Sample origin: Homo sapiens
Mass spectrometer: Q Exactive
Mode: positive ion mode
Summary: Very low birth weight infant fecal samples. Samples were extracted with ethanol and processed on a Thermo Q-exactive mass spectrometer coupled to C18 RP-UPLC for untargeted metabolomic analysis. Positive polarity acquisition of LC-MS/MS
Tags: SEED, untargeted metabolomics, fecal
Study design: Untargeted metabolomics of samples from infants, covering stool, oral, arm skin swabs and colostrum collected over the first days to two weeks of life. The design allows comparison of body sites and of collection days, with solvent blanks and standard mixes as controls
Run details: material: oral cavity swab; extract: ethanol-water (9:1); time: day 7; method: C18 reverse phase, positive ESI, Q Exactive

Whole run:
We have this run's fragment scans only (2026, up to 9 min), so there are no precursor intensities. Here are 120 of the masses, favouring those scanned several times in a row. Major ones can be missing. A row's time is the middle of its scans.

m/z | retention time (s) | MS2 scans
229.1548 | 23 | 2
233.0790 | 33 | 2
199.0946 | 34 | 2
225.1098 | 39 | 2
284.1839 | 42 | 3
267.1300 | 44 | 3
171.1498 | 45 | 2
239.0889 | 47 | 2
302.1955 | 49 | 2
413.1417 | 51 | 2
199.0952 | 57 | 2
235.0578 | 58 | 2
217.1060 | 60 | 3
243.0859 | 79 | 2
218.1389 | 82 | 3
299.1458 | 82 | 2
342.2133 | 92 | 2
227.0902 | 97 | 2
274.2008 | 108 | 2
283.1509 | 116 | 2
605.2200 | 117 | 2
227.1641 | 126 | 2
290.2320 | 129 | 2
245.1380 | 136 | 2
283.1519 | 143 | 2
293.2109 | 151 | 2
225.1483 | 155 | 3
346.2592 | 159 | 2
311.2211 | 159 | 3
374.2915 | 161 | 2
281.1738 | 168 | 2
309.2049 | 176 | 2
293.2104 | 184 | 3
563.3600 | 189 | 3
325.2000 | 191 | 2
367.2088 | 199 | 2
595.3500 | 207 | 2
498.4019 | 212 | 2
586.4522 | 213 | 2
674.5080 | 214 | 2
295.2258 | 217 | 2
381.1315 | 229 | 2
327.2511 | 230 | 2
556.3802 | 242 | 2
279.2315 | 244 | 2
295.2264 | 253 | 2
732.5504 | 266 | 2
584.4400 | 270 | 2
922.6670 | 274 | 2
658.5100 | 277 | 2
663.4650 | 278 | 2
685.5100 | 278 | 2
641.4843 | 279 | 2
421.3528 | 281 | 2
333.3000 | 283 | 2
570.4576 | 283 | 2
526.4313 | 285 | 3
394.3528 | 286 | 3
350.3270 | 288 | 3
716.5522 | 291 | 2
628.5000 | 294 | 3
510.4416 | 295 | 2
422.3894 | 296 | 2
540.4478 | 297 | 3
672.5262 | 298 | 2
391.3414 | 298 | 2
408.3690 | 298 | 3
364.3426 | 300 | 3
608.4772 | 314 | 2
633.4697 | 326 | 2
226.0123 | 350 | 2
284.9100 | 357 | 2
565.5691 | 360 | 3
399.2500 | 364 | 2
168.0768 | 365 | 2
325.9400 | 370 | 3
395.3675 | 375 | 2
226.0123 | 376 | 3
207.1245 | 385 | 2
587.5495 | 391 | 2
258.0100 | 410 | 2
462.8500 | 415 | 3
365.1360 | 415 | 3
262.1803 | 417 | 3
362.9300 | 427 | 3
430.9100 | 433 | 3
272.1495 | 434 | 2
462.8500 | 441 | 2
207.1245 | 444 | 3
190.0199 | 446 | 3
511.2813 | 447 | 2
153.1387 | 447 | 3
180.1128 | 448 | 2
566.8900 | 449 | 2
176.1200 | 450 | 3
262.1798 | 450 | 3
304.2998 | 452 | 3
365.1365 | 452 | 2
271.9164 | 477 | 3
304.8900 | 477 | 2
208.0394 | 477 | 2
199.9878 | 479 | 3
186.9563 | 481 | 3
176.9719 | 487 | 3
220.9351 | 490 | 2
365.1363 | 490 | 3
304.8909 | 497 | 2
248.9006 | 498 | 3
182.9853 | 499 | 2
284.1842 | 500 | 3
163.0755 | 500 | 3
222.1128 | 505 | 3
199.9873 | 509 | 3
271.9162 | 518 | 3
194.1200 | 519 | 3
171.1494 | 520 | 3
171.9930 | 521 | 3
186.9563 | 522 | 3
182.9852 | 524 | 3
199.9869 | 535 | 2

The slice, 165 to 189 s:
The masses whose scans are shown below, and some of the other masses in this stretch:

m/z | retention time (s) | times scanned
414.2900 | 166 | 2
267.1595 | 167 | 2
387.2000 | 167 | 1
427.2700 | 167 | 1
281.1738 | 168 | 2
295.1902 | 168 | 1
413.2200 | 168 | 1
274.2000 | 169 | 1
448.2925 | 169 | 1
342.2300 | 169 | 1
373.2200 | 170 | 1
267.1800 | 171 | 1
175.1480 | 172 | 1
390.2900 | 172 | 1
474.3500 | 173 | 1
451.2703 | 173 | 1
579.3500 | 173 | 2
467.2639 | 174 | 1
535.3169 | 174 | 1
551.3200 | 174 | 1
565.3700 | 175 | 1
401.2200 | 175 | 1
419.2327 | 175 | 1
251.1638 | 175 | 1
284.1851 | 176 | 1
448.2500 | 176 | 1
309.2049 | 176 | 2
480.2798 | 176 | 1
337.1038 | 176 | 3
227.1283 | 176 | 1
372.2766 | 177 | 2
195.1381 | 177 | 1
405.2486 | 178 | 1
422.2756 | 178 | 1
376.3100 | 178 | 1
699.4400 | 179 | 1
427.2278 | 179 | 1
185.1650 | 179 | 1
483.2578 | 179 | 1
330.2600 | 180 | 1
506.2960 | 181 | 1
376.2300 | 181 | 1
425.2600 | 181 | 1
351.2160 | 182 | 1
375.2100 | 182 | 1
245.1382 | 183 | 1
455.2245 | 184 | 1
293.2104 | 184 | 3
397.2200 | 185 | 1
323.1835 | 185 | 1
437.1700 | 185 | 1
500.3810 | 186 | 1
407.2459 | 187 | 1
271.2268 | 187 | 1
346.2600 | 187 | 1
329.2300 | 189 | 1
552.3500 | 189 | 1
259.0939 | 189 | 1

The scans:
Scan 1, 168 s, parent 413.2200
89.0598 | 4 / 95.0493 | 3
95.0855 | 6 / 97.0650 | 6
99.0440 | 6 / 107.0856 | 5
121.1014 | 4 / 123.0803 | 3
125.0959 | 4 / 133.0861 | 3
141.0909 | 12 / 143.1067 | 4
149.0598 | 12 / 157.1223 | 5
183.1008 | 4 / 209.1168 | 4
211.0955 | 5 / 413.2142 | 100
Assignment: Small ions: 121.1014 C9H13+, 107.0856 C8H11+, 95.0855 C7H11+, 89.0598 C4H9O2+. Commonly read as 89.0598 (polyethylene glycol unit), though other structures fit. No formula scored well. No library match.

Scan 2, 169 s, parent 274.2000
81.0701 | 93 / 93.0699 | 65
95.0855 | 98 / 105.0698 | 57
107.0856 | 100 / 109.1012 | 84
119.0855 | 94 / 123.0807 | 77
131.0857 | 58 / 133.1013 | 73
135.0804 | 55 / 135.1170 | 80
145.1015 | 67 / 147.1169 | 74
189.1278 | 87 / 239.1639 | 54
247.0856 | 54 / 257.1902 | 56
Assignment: Tentative composition C14H28NO4+. (p = 0.78).
Peak assignments: m/z 239.1639 C14H23O3+ loss of H2O + NH3 | m/z 189.1278 C13H17O+ | m/z 147.1169 C11H15+ | m/z 145.1015 C11H13+ | m/z 135.1170 C10H15+ | m/z 135.0804 C9H11O+ | m/z 133.1013 C10H13+ | m/z 131.0857 C10H11+ | m/z 123.0807 C8H11O+ | m/z 119.0855 C9H11+ | m/z 109.1012 C8H13+ loss of C6H15NO4 | m/z 107.0856 C8H11+ | m/z 105.0698 C8H9+ | m/z 95.0855 C7H11+ loss of C7H17NO4 | m/z 93.0699 C7H9+ | m/z 81.0701 C6H9+ loss of C8H19NO4

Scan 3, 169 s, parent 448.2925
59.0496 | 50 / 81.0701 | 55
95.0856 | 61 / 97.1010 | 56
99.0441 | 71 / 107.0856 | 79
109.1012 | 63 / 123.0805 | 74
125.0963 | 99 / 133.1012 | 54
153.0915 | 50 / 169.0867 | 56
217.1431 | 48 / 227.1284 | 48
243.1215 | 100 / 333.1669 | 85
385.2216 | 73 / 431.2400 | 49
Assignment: Small ions: 133.1012 C10H13+, 109.1012 C8H13+, 107.0856 C8H11+, 97.1010 C7H13+, 95.0856 C7H11+, 81.0701 C6H9+, 59.0496 C3H7O+. No formula scored well. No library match.

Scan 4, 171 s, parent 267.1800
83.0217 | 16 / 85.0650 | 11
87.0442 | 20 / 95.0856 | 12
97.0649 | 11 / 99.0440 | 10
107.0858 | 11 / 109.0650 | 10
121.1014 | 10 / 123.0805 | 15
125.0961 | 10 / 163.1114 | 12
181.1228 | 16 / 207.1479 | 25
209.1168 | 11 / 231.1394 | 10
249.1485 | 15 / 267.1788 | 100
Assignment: No formula scored well. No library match.

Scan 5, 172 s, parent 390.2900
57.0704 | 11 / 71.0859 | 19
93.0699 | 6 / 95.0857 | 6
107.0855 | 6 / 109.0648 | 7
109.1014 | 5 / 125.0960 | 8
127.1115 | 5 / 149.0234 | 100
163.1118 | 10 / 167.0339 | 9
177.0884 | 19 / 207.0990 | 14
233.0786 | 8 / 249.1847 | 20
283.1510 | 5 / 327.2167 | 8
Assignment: Small ions: 109.1014 C8H13+, 107.0855 C8H11+, 95.0857 C7H11+, 93.0699 C7H9+, 71.0859 C5H11+, 57.0704 C4H9+. No formula scored well. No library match.

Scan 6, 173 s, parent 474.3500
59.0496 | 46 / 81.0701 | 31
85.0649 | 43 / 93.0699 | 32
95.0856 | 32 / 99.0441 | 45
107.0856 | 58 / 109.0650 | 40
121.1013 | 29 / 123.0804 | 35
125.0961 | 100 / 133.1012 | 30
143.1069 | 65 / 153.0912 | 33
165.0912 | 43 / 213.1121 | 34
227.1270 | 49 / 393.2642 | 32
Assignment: Small ions: 133.1012 C10H13+, 121.1013 C9H13+, 107.0856 C8H11+, 95.0856 C7H11+, 93.0699 C7H9+, 81.0701 C6H9+, 59.0496 C3H7O+. No formula scored well. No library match.

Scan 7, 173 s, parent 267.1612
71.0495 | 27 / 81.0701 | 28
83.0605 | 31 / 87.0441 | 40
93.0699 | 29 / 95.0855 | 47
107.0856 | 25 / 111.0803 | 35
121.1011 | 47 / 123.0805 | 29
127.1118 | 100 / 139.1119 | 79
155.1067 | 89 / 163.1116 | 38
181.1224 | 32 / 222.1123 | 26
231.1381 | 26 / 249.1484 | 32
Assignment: Small ions: 121.1011 C9H13+, 107.0856 C8H11+, 95.0855 C7H11+, 93.0699 C7H9+, 87.0441 C4H7O2+, 83.0605 C4H7N2+, 81.0701 C6H9+, 71.0495 C4H7O+. No formula scored well. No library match.

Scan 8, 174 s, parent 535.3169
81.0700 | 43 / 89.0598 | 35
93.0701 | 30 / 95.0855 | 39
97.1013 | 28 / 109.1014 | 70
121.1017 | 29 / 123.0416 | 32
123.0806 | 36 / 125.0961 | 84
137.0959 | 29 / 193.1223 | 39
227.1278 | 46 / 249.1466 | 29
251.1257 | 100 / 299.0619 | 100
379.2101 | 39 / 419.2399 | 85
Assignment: Small ions: 121.1017 C9H13+, 109.1014 C8H13+, 97.1013 C7H13+, 95.0855 C7H11+, 93.0701 C7H9+, 89.0598 C4H9O2+, 81.0700 C6H9+. Commonly read as 89.0598 (polyethylene glycol unit), though other structures fit. No formula scored well. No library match.

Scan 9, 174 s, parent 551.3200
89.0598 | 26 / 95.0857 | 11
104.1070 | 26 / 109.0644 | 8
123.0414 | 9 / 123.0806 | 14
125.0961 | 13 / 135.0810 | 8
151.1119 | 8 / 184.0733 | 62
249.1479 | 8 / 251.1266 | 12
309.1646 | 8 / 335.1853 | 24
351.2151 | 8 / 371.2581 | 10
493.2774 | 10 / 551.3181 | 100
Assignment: Neutral losses: C6H12O6 to 371.2581. Small ions: 135.0810 C9H11O+, 104.1070 C5H14NO+, 95.0857 C7H11+, 89.0598 C4H9O2+. Commonly read as 104.1070 (choline), 89.0598 (polyethylene glycol unit), though other structures fit. No formula scored well. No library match.

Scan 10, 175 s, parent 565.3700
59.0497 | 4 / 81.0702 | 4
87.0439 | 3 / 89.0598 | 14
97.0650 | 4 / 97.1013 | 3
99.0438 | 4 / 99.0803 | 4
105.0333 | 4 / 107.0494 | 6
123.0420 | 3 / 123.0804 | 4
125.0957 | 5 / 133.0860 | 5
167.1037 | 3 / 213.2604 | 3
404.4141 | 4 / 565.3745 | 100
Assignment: Small ions: 97.1013 C7H13+, 89.0598 C4H9O2+, 87.0439 C4H7O2+, 81.0702 C6H9+, 59.0497 C3H7O+. Commonly read as 89.0598 (polyethylene glycol unit), though other structures fit. Candidate ion formulas, none certain: C27H53N2O10+, score 0.17; C30H54NaO8+, score 0.14. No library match.

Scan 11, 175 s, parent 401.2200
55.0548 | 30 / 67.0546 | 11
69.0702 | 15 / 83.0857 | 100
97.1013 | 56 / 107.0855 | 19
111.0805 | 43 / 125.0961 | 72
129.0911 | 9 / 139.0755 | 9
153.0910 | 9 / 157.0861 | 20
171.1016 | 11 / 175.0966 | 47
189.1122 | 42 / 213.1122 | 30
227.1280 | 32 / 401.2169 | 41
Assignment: Small ions: 107.0855 C8H11+, 97.1013 C7H13+, 83.0857 C6H11+, 69.0702 C5H9+, 67.0546 C5H7+, 55.0548 C4H7+. No formula scored well. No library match.

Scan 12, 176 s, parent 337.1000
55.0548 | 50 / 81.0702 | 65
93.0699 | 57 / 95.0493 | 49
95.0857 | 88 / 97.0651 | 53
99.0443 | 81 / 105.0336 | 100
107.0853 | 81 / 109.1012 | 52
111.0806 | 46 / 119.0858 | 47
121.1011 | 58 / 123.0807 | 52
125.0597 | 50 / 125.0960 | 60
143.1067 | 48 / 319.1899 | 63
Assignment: Small ions: 121.1011 C9H13+, 119.0858 C9H11+, 109.1012 C8H13+, 107.0853 C8H11+, 97.0651 C6H9O+, 95.0857 C7H11+, 93.0699 C7H9+, 81.0702 C6H9+, 55.0548 C4H7+. Candidate ion formulas, none certain: C19H17N2O2S+, score 0.12. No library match.

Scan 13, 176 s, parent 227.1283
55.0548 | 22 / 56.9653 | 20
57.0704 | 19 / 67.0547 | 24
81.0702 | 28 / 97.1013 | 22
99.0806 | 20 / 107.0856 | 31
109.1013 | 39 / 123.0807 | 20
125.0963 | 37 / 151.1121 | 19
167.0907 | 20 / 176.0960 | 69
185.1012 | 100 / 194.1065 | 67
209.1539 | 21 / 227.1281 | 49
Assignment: Ion formula C12H19O4+; adduct and structure open. This scan alone may not settle the call. (p = 0.96).
Peak assignments: m/z 227.1281 precursor | m/z 151.1121 C10H15O+ loss of C2H4O3 | m/z 125.0963 C8H13O+ loss of C4H6O3 | m/z 123.0807 C8H11O+ loss of C4H8O3 | m/z 109.1013 C8H13+ loss of C4H6O4 | m/z 107.0856 C8H11+ loss of C4H8O4 | m/z 99.0806 C6H11O+ loss of C6H8O3 | m/z 97.1013 C7H13+ loss of C5H6O4 | m/z 81.0702 C6H9+ loss of C6H10O4 | m/z 67.0547 C5H7+ loss of C7H12O4 | m/z 57.0704 C4H9+ loss of C8H10O4 | m/z 55.0548 C4H7+ loss of C8H12O4

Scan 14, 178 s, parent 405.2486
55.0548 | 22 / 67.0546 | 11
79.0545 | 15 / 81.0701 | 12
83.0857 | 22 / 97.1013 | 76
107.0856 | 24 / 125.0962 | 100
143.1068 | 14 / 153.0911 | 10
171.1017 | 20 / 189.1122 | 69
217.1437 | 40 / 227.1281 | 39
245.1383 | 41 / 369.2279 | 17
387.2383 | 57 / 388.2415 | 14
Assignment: Tentative composition C20H37O8+.
Peak assignments: m/z 387.2383 C20H35O7+ loss of H2O | m/z 369.2279 C20H33O6+ loss of 2 H2O | m/z 245.1383 C12H21O5+ loss of C8H16O3 | m/z 227.1281 C12H19O4+ loss of C8H18O4 | m/z 217.1437 C11H21O4+ loss of C9H16O4 | m/z 189.1122 C9H17O4+ | m/z 171.1017 C9H15O3+ | m/z 153.0911 C9H13O2+ | m/z 143.1068 C8H15O2+ | m/z 125.0962 C8H13O+ | m/z 107.0856 C8H11+ | m/z 97.1013 C7H13+ | m/z 83.0857 C6H11+ | m/z 81.0701 C6H9+ | m/z 79.0545 C6H7+ | m/z 67.0546 C5H7+ | m/z 55.0548 C4H7+

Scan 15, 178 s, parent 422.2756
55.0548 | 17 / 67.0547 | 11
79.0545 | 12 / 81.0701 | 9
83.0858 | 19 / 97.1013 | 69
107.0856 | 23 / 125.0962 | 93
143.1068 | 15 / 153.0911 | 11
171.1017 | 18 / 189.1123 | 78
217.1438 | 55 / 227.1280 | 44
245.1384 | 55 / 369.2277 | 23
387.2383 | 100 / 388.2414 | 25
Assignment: Tentative composition C20H40NO8+.
Peak assignments: m/z 387.2383 C20H35O7+ loss of H2O + NH3 | m/z 369.2277 C20H33O6+ loss of 2 H2O + NH3 | m/z 245.1384 C12H21O5+ loss of C8H19NO3 | m/z 227.1280 C12H19O4+ | m/z 217.1438 C11H21O4+ | m/z 189.1123 C9H17O4+ | m/z 171.1017 C9H15O3+ | m/z 153.0911 C9H13O2+ | m/z 143.1068 C8H15O2+ | m/z 125.0962 C8H13O+ | m/z 107.0856 C8H11+ | m/z 97.1013 C7H13+ | m/z 83.0858 C6H11+ | m/z 81.0701 C6H9+ | m/z 79.0545 C6H7+ | m/z 67.0547 C5H7+ | m/z 55.0548 C4H7+

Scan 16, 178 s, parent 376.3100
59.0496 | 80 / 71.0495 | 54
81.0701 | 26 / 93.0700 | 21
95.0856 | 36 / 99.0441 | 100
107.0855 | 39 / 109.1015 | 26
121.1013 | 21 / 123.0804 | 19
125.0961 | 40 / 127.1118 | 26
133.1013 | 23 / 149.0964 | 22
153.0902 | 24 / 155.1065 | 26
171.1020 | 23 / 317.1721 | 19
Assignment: Small ions: 133.1013 C10H13+, 121.1013 C9H13+, 109.1015 C8H13+, 107.0855 C8H11+, 95.0856 C7H11+, 93.0700 C7H9+, 81.0701 C6H9+, 71.0495 C4H7O+, 59.0496 C3H7O+. No formula scored well. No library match.

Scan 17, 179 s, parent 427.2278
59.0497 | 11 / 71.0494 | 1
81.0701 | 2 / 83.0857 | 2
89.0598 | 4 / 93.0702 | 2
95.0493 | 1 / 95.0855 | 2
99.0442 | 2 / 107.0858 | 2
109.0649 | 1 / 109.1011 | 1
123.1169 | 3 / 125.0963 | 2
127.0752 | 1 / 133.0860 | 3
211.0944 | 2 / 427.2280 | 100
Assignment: Ion C20H36NaO8+, likely [M+Na]+ of C20H36O8; structure open. (p = 0.84).
Peak assignments: m/z 427.2280 precursor | m/z 211.0944 C9H16NaO4+ | m/z 133.0860 C6H13O3+ | m/z 127.0752 C7H11O2+ | m/z 125.0963 C8H13O+ | m/z 123.1169 C9H15+ | m/z 109.1011 C8H13+ | m/z 109.0649 C7H9O+ | m/z 107.0858 C8H11+ | m/z 99.0442 C5H7O2+ | m/z 95.0855 C7H11+ | m/z 95.0493 C6H7O+ | m/z 93.0702 C7H9+ | m/z 89.0598 C4H9O2+ | m/z 83.0857 C6H11+ | m/z 81.0701 C6H9+ | m/z 71.0494 C4H7O+ | m/z 59.0497 C3H7O+

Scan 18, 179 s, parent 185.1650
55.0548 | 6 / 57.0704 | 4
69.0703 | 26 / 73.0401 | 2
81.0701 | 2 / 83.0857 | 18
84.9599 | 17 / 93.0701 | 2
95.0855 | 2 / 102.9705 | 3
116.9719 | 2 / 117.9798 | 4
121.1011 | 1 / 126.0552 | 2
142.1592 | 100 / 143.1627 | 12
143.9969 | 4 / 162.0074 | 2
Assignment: Tentative composition C10H21N2O+. (p = 0.76).
Peak assignments: m/z 142.1592 C9H20N+ loss of HNCO | m/z 83.0857 C6H11+ loss of C4H10N2O | m/z 69.0703 C5H9+ loss of C5H12N2O | m/z 55.0548 C4H7+ loss of C6H14N2O

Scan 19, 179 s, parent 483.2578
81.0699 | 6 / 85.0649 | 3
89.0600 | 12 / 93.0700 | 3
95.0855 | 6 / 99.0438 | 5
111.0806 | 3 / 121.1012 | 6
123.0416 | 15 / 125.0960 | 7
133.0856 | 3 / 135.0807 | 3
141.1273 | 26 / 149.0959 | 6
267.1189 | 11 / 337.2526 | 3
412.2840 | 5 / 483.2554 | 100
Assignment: Small ions: 121.1012 C9H13+, 95.0855 C7H11+, 93.0700 C7H9+, 89.0600 C4H9O2+, 81.0699 C6H9+. Commonly read as 89.0600 (polyethylene glycol unit), though other structures fit. Candidate ion formulas, none certain: C23H40NaO9+, score 0.09. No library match.

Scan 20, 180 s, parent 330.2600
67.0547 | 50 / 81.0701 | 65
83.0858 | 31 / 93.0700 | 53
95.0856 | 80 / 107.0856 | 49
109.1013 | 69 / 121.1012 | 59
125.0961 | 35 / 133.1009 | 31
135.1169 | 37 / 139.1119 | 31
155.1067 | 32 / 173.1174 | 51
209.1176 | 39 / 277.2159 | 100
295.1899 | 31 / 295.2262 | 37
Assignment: Small ions: 121.1012 C9H13+, 109.1013 C8H13+, 107.0856 C8H11+, 95.0856 C7H11+, 93.0700 C7H9+, 83.0858 C6H11+, 81.0701 C6H9+, 67.0547 C5H7+. No formula scored well. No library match.

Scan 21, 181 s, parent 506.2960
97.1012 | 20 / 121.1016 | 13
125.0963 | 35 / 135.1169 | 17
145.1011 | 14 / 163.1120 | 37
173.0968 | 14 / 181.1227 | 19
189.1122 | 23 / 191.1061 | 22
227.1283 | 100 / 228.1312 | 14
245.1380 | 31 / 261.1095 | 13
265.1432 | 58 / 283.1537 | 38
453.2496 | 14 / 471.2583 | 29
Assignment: Tentative composition C24H44NO10+.
Peak assignments: m/z 471.2583 C24H39O9+ loss of H2O + NH3 | m/z 453.2496 C24H37O8+ loss of 2 H2O + NH3 | m/z 283.1537 C15H23O5+ | m/z 265.1432 C15H21O4+ | m/z 245.1380 C12H21O5+ | m/z 227.1283 C12H19O4+ | m/z 191.1061 C12H15O2+ | m/z 189.1122 C9H17O4+ | m/z 181.1227 C11H17O2+ | m/z 173.0968 C12H13O+ | m/z 163.1120 C11H15O+ | m/z 145.1011 C11H13+ | m/z 135.1169 C10H15+ | m/z 125.0963 C8H13O+ | m/z 121.1016 C9H13+ | m/z 97.1012 C7H13+

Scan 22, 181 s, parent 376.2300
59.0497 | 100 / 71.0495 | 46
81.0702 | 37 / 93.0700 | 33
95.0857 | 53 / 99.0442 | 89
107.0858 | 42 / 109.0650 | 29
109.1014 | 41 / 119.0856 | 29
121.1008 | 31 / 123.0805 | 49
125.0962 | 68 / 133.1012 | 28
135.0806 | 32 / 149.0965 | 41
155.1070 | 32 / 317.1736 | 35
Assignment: Tentative composition C18H34NO7+. This scan alone may not settle the call. (p = 0.55).
Peak assignments: m/z 155.1070 C9H15O2+ | m/z 149.0965 C10H13O+ | m/z 135.0806 C9H11O+ | m/z 133.1012 C10H13+ | m/z 125.0962 C8H13O+ | m/z 123.0805 C8H11O+ | m/z 121.1008 C9H13+ | m/z 119.0856 C9H11+ | m/z 109.1014 C8H13+ | m/z 109.0650 C7H9O+ | m/z 107.0858 C8H11+ | m/z 99.0442 C5H7O2+ | m/z 95.0857 C7H11+ | m/z 93.0700 C7H9+ | m/z 81.0702 C6H9+ | m/z 71.0495 C4H7O+ | m/z 59.0497 C3H7O+

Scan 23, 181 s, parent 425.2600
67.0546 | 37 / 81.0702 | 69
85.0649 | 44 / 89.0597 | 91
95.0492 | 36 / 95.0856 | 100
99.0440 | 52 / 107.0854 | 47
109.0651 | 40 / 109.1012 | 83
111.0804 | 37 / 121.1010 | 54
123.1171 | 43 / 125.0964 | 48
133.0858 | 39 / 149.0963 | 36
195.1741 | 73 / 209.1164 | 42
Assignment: Small ions: 123.1171 C9H15+, 121.1010 C9H13+, 109.1012 C8H13+, 107.0854 C8H11+, 95.0856 C7H11+, 89.0597 C4H9O2+, 81.0702 C6H9+, 67.0546 C5H7+. Commonly read as 89.0597 (polyethylene glycol unit), though other structures fit. No formula scored well. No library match.

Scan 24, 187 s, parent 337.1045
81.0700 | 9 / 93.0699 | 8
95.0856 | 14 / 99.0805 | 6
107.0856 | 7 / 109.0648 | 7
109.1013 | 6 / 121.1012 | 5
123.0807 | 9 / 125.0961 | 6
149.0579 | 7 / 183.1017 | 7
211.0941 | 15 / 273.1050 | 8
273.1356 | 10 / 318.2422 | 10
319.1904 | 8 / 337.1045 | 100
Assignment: Tentative composition C18H18NaO5+. (p = 0.59).
Peak assignments: m/z 337.1045 precursor | m/z 183.1017 C10H15O3+ loss of C8H3NaO2 | m/z 149.0579 C7H10NaO2+ loss of C11H8O3 | m/z 125.0961 C8H13O+ | m/z 123.0807 C8H11O+ | m/z 121.1012 C9H13+ | m/z 109.1013 C8H13+ | m/z 109.0648 C7H9O+ | m/z 107.0856 C8H11+ | m/z 99.0805 C6H11O+ | m/z 95.0856 C7H11+ | m/z 93.0699 C7H9+ | m/z 81.0700 C6H9+

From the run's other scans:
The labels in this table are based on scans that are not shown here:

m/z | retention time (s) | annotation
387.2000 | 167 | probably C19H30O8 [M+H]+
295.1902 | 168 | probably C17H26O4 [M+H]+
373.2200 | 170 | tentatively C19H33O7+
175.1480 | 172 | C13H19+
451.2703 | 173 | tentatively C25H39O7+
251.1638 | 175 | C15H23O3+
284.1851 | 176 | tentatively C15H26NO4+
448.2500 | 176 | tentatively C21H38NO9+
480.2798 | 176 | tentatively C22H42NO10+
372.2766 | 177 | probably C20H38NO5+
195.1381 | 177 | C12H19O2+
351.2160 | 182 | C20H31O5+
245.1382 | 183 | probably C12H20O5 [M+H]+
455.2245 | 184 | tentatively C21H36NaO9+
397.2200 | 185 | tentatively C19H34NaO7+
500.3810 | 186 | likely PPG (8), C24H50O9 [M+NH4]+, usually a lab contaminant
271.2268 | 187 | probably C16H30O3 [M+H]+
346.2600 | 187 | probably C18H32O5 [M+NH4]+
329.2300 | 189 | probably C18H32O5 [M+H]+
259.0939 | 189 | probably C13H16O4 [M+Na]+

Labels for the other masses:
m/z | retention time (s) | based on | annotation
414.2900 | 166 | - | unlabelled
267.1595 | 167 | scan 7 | unlabelled
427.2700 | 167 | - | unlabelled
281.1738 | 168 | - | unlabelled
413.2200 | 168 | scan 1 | unlabelled
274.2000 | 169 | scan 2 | tentatively C14H28NO4+
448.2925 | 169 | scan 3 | unlabelled
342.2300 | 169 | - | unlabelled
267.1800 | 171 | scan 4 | unlabelled
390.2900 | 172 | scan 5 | unlabelled
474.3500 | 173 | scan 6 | unlabelled
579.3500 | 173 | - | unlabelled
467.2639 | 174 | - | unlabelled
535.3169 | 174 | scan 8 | unlabelled
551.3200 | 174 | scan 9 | unlabelled
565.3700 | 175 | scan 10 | unlabelled
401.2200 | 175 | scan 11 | unlabelled
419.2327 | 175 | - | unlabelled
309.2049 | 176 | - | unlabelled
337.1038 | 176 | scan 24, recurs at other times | tentatively C18H18NaO5+ (perhaps background, or a peak's tail)
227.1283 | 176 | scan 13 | probably C12H19O4+
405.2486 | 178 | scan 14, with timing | probably [M+H]+ of the molecule that gives 427.2278 (C20H36O8)
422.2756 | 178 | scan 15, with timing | probably [M+NH4]+ of the molecule that gives 427.2278 (C20H36O8)
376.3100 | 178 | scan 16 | unlabelled
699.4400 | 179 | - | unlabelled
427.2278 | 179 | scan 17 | probably C20H36O8 [M+Na]+
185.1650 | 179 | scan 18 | tentatively C10H21N2O+
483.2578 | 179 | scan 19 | unlabelled
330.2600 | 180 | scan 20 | unlabelled
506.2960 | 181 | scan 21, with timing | probably [2M+NH4]+ of the molecule that gives 245.1382 (C12H20O5)
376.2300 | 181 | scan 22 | tentatively C18H34NO7+
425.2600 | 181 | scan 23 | unlabelled
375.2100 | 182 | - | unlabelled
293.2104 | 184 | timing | probably [M+H-2H2O]+ of the molecule that gives 329.2300 (C18H32O5)
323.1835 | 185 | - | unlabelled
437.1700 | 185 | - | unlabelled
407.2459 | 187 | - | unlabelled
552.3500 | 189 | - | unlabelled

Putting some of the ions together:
- At 179 s, 3 masses probably come from one molecule, C20H36O8: 427.2278 [M+Na]+, 405.2486 [M+H]+ and 422.2756 [M+NH4]+.
- At 183 s, 2 masses probably come from one molecule, C12H20O5: 245.1382 [M+H]+ and 506.2960 [2M+NH4]+.
- At 189 s, 2 masses probably come from one molecule, C18H32O5: 329.2300 [M+H]+ and 293.2104 [M+H-2H2O]+.